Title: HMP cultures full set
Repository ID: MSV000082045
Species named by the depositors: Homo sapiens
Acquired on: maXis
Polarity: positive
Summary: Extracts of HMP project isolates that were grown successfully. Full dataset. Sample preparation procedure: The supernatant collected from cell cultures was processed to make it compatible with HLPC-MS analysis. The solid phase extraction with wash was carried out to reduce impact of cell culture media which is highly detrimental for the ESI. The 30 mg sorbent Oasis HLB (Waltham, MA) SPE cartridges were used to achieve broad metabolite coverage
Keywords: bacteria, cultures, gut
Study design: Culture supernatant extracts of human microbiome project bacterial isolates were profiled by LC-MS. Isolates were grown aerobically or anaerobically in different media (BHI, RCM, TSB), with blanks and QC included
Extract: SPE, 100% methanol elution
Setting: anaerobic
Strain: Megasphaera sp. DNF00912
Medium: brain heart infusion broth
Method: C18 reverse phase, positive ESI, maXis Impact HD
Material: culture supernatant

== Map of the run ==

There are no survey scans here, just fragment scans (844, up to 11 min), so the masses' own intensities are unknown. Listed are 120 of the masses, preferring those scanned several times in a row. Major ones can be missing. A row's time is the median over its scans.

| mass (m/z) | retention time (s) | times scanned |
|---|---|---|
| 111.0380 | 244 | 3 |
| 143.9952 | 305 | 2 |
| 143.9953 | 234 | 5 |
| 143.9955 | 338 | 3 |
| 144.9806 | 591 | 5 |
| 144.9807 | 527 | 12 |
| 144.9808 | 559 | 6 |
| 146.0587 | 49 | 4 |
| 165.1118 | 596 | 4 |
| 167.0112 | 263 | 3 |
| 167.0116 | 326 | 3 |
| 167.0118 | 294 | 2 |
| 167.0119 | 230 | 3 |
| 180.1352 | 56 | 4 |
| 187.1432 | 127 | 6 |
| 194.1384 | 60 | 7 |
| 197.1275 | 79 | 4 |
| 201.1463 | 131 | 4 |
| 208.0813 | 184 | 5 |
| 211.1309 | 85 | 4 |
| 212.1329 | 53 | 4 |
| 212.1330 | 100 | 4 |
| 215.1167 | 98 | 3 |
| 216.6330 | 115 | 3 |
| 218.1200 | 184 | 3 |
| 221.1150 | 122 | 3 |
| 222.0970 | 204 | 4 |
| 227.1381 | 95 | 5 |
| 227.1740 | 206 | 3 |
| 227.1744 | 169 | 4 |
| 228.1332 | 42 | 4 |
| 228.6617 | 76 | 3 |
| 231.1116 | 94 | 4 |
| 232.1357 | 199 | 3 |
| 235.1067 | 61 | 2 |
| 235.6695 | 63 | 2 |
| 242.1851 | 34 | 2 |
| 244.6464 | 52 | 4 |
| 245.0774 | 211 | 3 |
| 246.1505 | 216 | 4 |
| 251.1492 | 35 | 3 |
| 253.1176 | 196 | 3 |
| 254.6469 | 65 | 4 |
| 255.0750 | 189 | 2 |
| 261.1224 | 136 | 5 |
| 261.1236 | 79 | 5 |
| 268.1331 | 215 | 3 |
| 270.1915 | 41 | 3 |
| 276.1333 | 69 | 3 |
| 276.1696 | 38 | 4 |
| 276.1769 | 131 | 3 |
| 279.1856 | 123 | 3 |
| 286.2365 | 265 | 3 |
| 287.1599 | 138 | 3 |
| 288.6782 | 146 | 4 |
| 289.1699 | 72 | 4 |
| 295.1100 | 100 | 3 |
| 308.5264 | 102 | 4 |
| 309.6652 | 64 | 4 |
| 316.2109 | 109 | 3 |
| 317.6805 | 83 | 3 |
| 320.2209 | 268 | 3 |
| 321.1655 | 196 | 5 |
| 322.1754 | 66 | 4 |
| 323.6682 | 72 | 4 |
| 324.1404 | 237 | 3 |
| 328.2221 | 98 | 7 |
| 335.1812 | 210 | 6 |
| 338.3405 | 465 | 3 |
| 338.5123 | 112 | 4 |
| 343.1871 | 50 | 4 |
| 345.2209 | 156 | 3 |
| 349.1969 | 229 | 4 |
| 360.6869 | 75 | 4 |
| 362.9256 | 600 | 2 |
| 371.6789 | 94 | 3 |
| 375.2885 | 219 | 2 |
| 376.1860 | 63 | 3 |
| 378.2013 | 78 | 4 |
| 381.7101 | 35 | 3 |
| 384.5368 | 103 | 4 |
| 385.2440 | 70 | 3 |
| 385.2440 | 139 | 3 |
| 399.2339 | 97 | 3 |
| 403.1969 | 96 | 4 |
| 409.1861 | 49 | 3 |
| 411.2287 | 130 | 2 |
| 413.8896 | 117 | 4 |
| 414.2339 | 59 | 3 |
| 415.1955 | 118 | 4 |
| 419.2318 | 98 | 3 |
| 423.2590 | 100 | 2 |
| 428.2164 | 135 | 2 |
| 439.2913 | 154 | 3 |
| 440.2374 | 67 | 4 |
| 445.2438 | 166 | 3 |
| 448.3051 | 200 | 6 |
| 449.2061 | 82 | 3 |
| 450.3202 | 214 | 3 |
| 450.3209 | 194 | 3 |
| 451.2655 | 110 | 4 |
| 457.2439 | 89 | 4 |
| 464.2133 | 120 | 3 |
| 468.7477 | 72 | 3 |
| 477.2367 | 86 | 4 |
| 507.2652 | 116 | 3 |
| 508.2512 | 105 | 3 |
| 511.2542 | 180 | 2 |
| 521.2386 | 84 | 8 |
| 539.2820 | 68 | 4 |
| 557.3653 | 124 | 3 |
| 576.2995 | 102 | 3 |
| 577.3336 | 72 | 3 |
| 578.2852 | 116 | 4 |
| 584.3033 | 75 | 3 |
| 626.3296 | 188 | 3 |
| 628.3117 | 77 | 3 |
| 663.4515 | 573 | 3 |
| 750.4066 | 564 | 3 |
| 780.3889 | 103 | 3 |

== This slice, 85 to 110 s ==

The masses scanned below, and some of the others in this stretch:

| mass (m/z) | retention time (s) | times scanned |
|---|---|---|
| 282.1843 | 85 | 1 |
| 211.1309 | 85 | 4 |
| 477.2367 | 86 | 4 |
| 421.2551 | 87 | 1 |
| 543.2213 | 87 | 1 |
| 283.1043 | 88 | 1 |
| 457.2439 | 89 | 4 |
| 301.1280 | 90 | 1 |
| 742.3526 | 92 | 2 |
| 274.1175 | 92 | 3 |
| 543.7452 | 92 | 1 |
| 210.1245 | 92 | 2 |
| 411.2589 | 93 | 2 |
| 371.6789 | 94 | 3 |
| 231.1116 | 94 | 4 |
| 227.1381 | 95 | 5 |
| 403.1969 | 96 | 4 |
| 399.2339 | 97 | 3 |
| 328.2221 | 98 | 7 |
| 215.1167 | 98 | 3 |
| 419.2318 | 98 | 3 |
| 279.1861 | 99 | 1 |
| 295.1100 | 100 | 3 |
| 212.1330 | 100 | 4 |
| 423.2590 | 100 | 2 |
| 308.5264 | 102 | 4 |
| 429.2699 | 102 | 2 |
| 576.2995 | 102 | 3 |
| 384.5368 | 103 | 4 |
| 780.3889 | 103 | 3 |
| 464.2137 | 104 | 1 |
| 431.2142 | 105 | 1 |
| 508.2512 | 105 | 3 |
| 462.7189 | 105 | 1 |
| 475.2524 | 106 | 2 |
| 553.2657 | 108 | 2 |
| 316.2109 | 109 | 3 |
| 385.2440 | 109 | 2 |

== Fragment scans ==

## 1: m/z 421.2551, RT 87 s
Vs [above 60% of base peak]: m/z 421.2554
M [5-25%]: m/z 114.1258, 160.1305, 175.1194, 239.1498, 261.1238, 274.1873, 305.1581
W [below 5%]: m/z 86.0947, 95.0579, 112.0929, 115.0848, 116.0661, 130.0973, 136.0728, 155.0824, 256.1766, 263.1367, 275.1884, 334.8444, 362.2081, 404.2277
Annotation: No confident match or formula.

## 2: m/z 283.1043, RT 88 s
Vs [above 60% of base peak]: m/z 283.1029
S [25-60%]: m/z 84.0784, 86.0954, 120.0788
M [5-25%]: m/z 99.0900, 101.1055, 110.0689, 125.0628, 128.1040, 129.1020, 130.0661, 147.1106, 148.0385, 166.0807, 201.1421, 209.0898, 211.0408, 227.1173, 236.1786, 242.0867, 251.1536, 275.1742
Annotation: Composition C14H16N2NaO3+; not identified further. This ion alone may not settle the call.

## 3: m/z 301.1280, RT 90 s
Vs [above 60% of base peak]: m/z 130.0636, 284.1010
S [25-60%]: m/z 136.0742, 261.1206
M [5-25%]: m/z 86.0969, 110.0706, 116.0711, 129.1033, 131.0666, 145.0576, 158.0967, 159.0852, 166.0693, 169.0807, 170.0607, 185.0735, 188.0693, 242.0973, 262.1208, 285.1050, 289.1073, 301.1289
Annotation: Tentative composition C15H17N4O3+. A better scan would help confirm this.
Peaks:
86.0969 = C5H12N+
110.0706 = C5H8N3+
116.0711 = C5H10NO2+
130.0636 = C9H8N+
158.0967 = C11H12N+
170.0607 = C11H8NO+
188.0693 = C11H10NO2+
261.1206 = C14H17N2O3+ (CN2 lost)
284.1010 = C15H14N3O3+ (NH3 lost)
301.1289 = precursor

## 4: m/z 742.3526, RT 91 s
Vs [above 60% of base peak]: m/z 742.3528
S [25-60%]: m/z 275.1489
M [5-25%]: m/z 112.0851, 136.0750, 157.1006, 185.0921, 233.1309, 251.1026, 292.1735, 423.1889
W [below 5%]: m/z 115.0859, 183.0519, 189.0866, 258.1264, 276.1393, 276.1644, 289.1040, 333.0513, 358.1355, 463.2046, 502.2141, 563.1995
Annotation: By mass alone: 157.1006 C12H13+, 115.0859 C5H11N2O+.

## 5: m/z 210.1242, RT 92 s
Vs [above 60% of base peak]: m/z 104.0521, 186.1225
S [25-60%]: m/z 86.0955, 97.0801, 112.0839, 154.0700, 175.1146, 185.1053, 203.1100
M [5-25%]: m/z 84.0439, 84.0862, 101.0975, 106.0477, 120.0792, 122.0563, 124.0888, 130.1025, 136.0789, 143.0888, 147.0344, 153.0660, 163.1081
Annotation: Tentative composition C10H16N3O2+. Much of the strong signal is not assigned to this ion.

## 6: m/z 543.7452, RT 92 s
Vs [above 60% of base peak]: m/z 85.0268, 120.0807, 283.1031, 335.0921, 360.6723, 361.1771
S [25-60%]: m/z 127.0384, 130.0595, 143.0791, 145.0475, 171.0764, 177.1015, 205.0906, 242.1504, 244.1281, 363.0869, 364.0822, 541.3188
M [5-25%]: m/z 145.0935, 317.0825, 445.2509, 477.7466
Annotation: Not annotated.

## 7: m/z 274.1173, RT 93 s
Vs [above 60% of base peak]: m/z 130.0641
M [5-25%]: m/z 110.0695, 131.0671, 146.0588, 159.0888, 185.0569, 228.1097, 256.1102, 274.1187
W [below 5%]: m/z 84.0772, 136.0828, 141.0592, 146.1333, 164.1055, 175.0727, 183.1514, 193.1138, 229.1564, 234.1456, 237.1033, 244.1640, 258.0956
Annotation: Ion C14H16N3O3+, likely [M+H]+ of C14H15N3O3; structure open. A better scan would help confirm this.
Peaks:
130.0641 = C9H8N+
146.0588 = C9H8NO+
274.1187 = precursor

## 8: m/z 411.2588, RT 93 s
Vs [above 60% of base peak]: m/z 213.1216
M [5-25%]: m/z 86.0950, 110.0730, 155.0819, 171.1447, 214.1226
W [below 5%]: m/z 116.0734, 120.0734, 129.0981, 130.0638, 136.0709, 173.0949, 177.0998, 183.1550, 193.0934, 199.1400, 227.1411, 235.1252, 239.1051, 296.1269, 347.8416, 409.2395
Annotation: Tentatively CC(C)C(N)C(=O)NC(C(=O)N1CCCC1C(=O)N1CCCC1C(=O)O)C(C)C or a related isomer (C20H34N4O5, [M+H]+). Class: Polypeptides.
Peaks:
86.0950 = C5H12N+
155.0819 = C7H11N2O2+
213.1216 = C10H17N2O3+

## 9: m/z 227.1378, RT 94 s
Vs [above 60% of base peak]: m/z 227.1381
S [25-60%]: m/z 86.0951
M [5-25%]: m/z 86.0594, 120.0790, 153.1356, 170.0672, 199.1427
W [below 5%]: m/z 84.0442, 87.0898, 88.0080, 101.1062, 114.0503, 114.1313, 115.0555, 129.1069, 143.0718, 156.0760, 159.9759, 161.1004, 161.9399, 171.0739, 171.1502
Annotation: Composition C11H19N2O3+; not identified further. A better scan would help confirm this.
Structure candidates for C11H18N2O3 [M+H]+, most likely first:
cyclo(L-Leu-L-4-Hyp), CC(C)CC1NC(=O)C2CC(O)CN2C1=O: 7%
CCC(C)C1NC(=O)C2CC(O)CN2C1=O: 3%
other: 90%
Peaks:
84.0442 = C4H6NO+
86.0594 = C4H8NO+
86.0951 = C5H12N+
101.1062 = C5H13N2+
170.0672 = C7H10N2O3+•
199.1427 = C10H19N2O2+ (CO lost)
227.1381 = precursor

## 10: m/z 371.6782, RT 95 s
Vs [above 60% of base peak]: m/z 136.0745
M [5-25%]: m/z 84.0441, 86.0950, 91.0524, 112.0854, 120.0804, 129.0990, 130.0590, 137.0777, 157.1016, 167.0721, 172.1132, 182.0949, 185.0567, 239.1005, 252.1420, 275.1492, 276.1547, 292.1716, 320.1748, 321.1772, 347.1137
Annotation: By mass alone: 157.1016 C12H13+, 86.0950 C5H12N+, 84.0441 C4H6NO+.

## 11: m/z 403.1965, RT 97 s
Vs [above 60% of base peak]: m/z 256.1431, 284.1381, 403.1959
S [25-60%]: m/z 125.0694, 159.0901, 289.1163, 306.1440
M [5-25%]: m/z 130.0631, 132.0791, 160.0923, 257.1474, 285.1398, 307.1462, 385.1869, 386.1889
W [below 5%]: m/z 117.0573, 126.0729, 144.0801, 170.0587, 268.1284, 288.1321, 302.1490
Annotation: Tentatively CC(O)C(NC(=O)C(Cc1c[nH]c2ccccc12)NC(=O)C1CCCN1)C(=O)O or a related isomer (C20H26N4O5, [M+H]+). Class: Carboxylic acids and derivatives.
Peaks:
125.0694 = C6H9N2O+
144.0801 = C10H10N+
159.0901 = C10H11N2+
170.0587 = C11H8NO+
256.1431 = C15H18N3O+
268.1284 = C12H18N3O4+
284.1381 = C16H18N3O2+
288.1321 = C15H18N3O3+
289.1163 = C15H17N2O4+
302.1490 = C16H20N3O3+
306.1440 = C15H20N3O4+ (C5H7NO lost)
385.1869 = C20H25N4O4+ (H2O lost)
403.1959 = precursor

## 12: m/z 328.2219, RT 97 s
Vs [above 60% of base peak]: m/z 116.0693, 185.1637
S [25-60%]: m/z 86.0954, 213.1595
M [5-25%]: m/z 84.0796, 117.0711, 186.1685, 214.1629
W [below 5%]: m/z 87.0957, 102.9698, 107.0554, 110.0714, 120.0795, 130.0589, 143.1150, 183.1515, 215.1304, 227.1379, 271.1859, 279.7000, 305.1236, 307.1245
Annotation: Ion C16H30N3O4+, likely [M+H]+ of C16H29N3O4; structure open. Class: Carboxylic acids and derivatives.
Structure candidates for C16H29N3O4 [M+H]+, most likely first:
Ile-Val-Pro, CCC(C)C(N)C(=O)NC(C(=O)N1CCCC1C(=O)O)C(C)C: 10%
Val-Ile-Pro, CCC(C)C(NC(=O)C(N)C(C)C)C(=O)N1CCCC1C(=O)O: 8%
Leu-Val-Pro, CC(C)CC(N)C(=O)NC(C(=O)N1CCCC1C(=O)O)C(C)C: 6%
Val-Leu-Pro, CC(C)CC(NC(=O)C(N)C(C)C)C(=O)N1CCCC1C(=O)O: 4%
other: 72%
Peaks:
84.0796 = C5H10N+
86.0954 = C5H12N+
110.0714 = C5H8N3+
116.0693 = C5H10NO2+
185.1637 = C10H21N2O+
213.1595 = C11H21N2O2+

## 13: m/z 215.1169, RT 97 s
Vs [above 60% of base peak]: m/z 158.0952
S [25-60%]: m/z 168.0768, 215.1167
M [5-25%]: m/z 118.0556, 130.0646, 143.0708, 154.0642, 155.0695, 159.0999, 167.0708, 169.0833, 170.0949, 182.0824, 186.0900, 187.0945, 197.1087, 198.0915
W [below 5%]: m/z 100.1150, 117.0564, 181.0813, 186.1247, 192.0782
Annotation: Composition C13H15N2O+; not identified further.
Peaks:
130.0646 = C9H8N+ (C4H7NO lost)
154.0642 = C11H8N+ (C2H7NO lost)
158.0952 = C11H12N+ (C2H3NO lost)
170.0949 = C12H12N+ (CH3NO lost)
186.0900 = C12H12NO+ (CH3N lost)
198.0915 = C13H12NO+ (NH3 lost)
215.1167 = precursor

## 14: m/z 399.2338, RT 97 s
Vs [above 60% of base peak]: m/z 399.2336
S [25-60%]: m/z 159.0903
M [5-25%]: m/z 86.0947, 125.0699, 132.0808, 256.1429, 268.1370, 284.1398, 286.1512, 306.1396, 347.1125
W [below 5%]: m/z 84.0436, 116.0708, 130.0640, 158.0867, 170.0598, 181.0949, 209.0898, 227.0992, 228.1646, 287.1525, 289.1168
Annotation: Ion C17H31N6O5+, likely [M+H]+ of C17H30N6O5; structure open.
Peaks:
84.0436 = C4H6NO+
116.0708 = C5H10NO2+
125.0699 = C6H9N2O+
130.0640 = C9H8N+
132.0808 = C9H10N+
159.0903 = C10H11N2+
170.0598 = C11H8NO+
209.0898 = C8H11N5O2+•
227.0992 = C8H13N5O3+•
256.1429 = C15H18N3O+
284.1398 = C16H18N3O2+
286.1512 = C11H20N5O4+
399.2336 = precursor

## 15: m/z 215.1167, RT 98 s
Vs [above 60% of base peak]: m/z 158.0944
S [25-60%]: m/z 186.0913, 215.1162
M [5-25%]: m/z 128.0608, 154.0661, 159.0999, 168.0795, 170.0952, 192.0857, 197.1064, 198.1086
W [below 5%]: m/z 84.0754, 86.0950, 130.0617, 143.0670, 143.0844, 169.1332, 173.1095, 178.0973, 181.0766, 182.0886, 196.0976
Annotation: Tentative composition C13H15N2O+.

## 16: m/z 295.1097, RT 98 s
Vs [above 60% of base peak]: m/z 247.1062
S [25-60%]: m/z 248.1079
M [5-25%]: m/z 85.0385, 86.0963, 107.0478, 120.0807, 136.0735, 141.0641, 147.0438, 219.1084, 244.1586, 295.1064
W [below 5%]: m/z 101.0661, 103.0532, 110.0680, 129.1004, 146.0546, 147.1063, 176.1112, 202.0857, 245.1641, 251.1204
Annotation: Tentative composition C14H19N2O3S+. A better scan would help confirm this.
Structure candidates for C14H18N2O3S [M+H]+, most likely first:
CSCCC1NC(=O)C(Cc2ccc(O)cc2)NC1=O: 24%
other: 76%
Peaks:
85.0385 = C3H5N2O+
86.0963 = C5H12N+
107.0478 = C7H7O+
147.0438 = C9H7O2+
247.1062 = C13H15N2O3+ (CH4S lost)

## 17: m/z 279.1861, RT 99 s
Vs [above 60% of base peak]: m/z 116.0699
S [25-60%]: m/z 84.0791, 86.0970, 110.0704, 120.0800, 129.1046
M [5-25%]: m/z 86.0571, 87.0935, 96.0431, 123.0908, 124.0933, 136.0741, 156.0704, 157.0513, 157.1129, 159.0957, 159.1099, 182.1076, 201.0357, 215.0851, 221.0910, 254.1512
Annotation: By mass alone: 116.0699 C5H10NO2+, 86.0970 C5H12N+.

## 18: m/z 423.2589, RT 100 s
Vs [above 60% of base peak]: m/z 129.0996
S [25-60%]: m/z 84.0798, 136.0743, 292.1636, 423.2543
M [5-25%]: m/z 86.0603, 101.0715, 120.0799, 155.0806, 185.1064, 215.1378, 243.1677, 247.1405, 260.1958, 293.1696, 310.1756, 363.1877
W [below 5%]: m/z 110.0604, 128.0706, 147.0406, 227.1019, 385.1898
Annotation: By mass alone: 101.0715 C4H9N2O+, 86.0603 C4H8NO+, 84.0798 C5H10N+.

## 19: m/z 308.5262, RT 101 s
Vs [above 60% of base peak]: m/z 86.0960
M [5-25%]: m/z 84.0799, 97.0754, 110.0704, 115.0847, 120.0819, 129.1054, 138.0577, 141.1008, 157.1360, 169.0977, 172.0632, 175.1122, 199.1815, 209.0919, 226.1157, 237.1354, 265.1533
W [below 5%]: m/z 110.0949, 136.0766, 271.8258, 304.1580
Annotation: By mass alone: 97.0754 C5H9N2+, 86.0960 C5H12N+, 84.0799 C5H10N+.

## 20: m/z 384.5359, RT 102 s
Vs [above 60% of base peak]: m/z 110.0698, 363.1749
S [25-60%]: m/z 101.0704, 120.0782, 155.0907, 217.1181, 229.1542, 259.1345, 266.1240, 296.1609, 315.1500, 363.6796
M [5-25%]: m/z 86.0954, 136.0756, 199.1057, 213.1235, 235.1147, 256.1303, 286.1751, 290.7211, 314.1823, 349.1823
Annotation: By mass alone: 101.0704 C4H9N2O+, 86.0954 C5H12N+.

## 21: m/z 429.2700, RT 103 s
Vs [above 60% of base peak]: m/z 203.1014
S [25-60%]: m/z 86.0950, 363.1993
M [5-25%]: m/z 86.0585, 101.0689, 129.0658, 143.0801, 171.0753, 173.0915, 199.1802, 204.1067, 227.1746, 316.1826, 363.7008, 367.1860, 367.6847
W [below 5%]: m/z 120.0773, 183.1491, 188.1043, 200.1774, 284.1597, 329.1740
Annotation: Ion C20H37N4O6+, likely [M+H]+ of C20H36N4O6; structure open.
Peaks:
86.0950 = C5H12N+
129.0658 = C5H9N2O2+
143.0801 = C6H11N2O2+
171.0753 = C7H11N2O3+
173.0915 = C7H13N2O3+
183.1491 = C10H19N2O+
199.1802 = C11H23N2O+
203.1014 = C8H15N2O4+
227.1746 = C12H23N2O2+
284.1597 = C13H22N3O4+
363.1993 = C18H27N4O4+

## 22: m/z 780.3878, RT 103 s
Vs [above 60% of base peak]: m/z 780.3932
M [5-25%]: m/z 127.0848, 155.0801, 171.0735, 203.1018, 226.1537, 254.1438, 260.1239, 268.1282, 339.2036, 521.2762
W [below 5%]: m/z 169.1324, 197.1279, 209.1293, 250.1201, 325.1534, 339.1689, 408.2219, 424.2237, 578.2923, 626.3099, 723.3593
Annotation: Ion C34H54N9O12+, likely [M+H]+ of C34H53N9O12; structure open. Class: Polypeptides.
Peaks:
155.0801 = C7H11N2O2+
169.1324 = C9H17N2O+
197.1279 = C10H17N2O2+
203.1018 = C8H15N2O4+
209.1293 = C11H17N2O2+
226.1537 = C11H20N3O2+
723.3593 = C33H51N6O12+ (CH3N3 lost)
780.3932 = precursor

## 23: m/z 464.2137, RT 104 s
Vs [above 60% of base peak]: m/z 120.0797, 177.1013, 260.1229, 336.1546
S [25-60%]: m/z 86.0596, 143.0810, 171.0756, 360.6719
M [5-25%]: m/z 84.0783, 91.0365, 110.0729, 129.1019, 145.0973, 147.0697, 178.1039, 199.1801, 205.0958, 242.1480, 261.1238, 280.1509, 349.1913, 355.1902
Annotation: Ion C21H30N5O7+, likely [M+H]+ of C21H29N5O7; structure open.
Structure candidates for C21H29N5O7 [M+H]+, most likely first:
CC(NC(=O)CN)C(=O)N1CC(O)CC1C(=O)NCC(=O)NC(Cc1ccccc1)C(=O)O (in silico): 11%
other: 89%
Peaks:
86.0596 = C4H8NO+
129.1019 = C6H13N2O+
143.0810 = C6H11N2O2+
145.0973 = C6H13N2O2+
171.0756 = C7H11N2O3+
177.1013 = C10H13N2O+
199.1801 = C11H23N2O+
205.0958 = C11H13N2O2+
242.1480 = C11H20N3O3+
260.1229 = C10H18N3O5+
336.1546 = C16H22N3O5+
355.1902 = C20H25N3O3+•

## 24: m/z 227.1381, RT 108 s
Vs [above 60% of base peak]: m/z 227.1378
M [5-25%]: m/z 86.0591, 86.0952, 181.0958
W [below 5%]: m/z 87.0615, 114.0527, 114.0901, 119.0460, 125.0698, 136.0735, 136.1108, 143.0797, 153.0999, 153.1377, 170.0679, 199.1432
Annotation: Composition C11H19N2O3+; not identified further. Class: Carboxylic acids and derivatives.
Peaks:
86.0591 = C4H8NO+
86.0952 = C5H12N+
114.0901 = C6H12NO+
119.0460 = C3H7N2O3+
125.0698 = C6H9N2O+
136.1108 = C9H14N+ (C2H5NO3 lost)
153.1377 = C9H17N2+ (C2H2O3 lost)
170.0679 = C7H10N2O3+•
181.0958 = C9H13N2O2+ (C2H6O lost)
199.1432 = C10H19N2O2+ (CO lost)
227.1378 = precursor

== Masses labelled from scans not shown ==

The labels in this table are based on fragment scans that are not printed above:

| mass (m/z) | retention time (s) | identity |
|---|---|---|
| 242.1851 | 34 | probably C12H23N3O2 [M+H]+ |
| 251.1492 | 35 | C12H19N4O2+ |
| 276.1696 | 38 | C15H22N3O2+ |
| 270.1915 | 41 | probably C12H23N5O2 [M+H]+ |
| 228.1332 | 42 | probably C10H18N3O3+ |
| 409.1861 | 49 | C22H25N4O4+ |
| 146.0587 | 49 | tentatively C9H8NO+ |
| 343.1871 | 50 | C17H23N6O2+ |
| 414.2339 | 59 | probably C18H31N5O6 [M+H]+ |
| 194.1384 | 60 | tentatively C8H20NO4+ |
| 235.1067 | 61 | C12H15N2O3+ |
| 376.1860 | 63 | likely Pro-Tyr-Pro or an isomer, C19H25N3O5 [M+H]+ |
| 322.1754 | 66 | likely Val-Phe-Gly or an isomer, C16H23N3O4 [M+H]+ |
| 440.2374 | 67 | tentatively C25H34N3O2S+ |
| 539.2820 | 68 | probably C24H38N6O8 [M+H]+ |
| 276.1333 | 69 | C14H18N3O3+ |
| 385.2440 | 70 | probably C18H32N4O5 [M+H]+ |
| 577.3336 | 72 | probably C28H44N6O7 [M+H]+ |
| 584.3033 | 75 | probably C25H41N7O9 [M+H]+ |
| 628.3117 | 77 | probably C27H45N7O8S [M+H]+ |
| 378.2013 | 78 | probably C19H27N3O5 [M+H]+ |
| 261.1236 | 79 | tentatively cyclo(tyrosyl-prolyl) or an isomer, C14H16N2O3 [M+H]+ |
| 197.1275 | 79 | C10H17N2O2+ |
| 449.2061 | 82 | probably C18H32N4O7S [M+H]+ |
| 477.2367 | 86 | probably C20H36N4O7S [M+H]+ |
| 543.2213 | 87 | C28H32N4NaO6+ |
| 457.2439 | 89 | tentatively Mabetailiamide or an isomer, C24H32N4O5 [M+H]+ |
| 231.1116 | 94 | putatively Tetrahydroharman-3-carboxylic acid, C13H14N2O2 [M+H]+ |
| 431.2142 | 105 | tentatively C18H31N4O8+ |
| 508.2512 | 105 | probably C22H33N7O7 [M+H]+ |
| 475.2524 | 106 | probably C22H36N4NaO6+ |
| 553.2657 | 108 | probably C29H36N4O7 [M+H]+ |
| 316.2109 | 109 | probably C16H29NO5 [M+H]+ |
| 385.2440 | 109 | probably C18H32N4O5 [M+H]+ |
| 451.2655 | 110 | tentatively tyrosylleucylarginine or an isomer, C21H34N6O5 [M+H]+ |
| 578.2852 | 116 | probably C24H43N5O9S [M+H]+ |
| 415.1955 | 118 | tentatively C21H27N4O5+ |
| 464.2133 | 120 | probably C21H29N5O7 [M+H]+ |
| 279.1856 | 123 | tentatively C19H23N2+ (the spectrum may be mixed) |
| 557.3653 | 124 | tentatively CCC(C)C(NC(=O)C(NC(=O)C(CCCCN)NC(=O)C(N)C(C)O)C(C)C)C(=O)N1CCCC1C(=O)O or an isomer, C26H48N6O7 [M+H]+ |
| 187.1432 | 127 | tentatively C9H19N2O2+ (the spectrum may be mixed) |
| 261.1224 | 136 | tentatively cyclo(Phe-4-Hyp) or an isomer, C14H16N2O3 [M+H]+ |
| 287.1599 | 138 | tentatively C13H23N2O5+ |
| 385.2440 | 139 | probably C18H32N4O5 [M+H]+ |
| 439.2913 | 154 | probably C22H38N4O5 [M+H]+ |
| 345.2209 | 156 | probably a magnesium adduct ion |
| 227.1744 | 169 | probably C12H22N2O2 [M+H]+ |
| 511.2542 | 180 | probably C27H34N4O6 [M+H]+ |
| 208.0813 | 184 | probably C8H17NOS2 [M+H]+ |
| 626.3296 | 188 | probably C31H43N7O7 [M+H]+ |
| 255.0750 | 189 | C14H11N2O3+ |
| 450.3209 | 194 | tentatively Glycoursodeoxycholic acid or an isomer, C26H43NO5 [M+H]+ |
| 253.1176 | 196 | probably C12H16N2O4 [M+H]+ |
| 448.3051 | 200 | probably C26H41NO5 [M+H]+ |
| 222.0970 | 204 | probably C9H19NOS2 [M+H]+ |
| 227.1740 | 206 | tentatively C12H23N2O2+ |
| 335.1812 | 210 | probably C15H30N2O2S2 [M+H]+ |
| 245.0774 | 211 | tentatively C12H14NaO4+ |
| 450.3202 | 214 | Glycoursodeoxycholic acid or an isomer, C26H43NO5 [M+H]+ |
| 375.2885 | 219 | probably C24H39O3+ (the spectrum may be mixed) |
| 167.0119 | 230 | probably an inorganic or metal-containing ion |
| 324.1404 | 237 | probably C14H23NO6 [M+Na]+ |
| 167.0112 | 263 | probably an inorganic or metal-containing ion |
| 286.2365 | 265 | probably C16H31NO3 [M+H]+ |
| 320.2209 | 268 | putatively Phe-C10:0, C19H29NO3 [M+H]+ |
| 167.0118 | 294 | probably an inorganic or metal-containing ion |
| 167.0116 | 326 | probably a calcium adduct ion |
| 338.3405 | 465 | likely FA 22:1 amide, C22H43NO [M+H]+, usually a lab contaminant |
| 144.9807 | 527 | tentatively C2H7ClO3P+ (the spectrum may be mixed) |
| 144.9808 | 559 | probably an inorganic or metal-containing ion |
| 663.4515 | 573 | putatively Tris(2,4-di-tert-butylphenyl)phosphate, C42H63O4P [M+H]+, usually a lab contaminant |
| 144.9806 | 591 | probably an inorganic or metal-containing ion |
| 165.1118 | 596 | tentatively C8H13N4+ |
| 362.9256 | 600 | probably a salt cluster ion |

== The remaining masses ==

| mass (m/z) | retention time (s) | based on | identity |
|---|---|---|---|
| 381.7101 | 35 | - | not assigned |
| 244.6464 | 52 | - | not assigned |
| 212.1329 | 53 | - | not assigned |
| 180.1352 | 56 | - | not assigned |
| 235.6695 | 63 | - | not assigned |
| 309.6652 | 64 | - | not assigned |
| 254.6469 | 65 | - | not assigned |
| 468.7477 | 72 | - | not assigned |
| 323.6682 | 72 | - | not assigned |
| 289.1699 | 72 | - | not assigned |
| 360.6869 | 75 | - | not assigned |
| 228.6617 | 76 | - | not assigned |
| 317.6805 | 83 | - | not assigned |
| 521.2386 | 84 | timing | probably [2M+H]+ of the molecule that gives 261.1236 (tentatively cyclo(tyrosyl-prolyl) or an isomer) |
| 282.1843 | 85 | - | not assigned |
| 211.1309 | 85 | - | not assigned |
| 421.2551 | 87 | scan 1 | not assigned |
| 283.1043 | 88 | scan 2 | probably C14H16N2NaO3+ |
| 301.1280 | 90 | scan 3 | tentatively C15H17N4O3+ |
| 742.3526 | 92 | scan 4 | not assigned |
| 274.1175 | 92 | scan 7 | probably C14H15N3O3 [M+H]+ |
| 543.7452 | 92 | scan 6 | not assigned |
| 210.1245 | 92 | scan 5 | tentatively C10H16N3O2+ (the spectrum may be mixed) |
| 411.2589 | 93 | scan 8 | tentatively CC(C)C(N)C(=O)NC(C(=O)N1CCCC1C(=O)N1CCCC1C(=O)O)C(C)C or an isomer, C20H34N4O5 [M+H]+ |
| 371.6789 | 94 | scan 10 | not assigned |
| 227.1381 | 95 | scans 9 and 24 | probably C11H19N2O3+ |
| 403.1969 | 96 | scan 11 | tentatively CC(O)C(NC(=O)C(Cc1c[nH]c2ccccc12)NC(=O)C1CCCN1)C(=O)O or an isomer, C20H26N4O5 [M+H]+ |
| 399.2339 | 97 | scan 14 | probably C17H30N6O5 [M+H]+ |
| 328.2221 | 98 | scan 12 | probably C16H29N3O4 [M+H]+ |
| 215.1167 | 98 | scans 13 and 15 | C13H15N2O+ |
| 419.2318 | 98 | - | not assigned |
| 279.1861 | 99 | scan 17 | not assigned |
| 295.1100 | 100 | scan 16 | tentatively C14H19N2O3S+ |
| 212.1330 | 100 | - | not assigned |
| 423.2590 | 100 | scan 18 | not assigned |
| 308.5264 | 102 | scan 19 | not assigned |
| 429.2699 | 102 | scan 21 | probably C20H36N4O6 [M+H]+ |
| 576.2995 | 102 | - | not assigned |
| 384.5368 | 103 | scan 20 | not assigned |
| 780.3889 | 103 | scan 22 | probably C34H53N9O12 [M+H]+ |
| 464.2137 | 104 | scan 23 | probably C21H29N5O7 [M+H]+ |
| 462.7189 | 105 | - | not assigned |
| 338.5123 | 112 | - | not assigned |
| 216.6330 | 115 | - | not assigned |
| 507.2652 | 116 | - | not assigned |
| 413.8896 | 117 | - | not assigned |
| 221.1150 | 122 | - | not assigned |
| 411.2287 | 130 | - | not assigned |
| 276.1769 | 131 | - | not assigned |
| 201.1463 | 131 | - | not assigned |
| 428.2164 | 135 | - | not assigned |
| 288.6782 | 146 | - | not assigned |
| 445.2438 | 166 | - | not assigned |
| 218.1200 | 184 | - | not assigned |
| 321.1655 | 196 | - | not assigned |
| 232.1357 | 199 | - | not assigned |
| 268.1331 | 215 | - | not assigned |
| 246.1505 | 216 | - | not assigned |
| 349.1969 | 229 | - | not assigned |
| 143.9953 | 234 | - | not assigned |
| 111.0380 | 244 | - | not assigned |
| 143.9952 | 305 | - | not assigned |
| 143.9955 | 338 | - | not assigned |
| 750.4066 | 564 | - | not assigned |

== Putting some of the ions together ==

- At 79 s, 2 masses probably come from one molecule, tentatively cyclo(tyrosyl-prolyl) or an isomer (C14H16N2O3): 261.1236 [M+H]+ and 521.2386 [2M+H]+.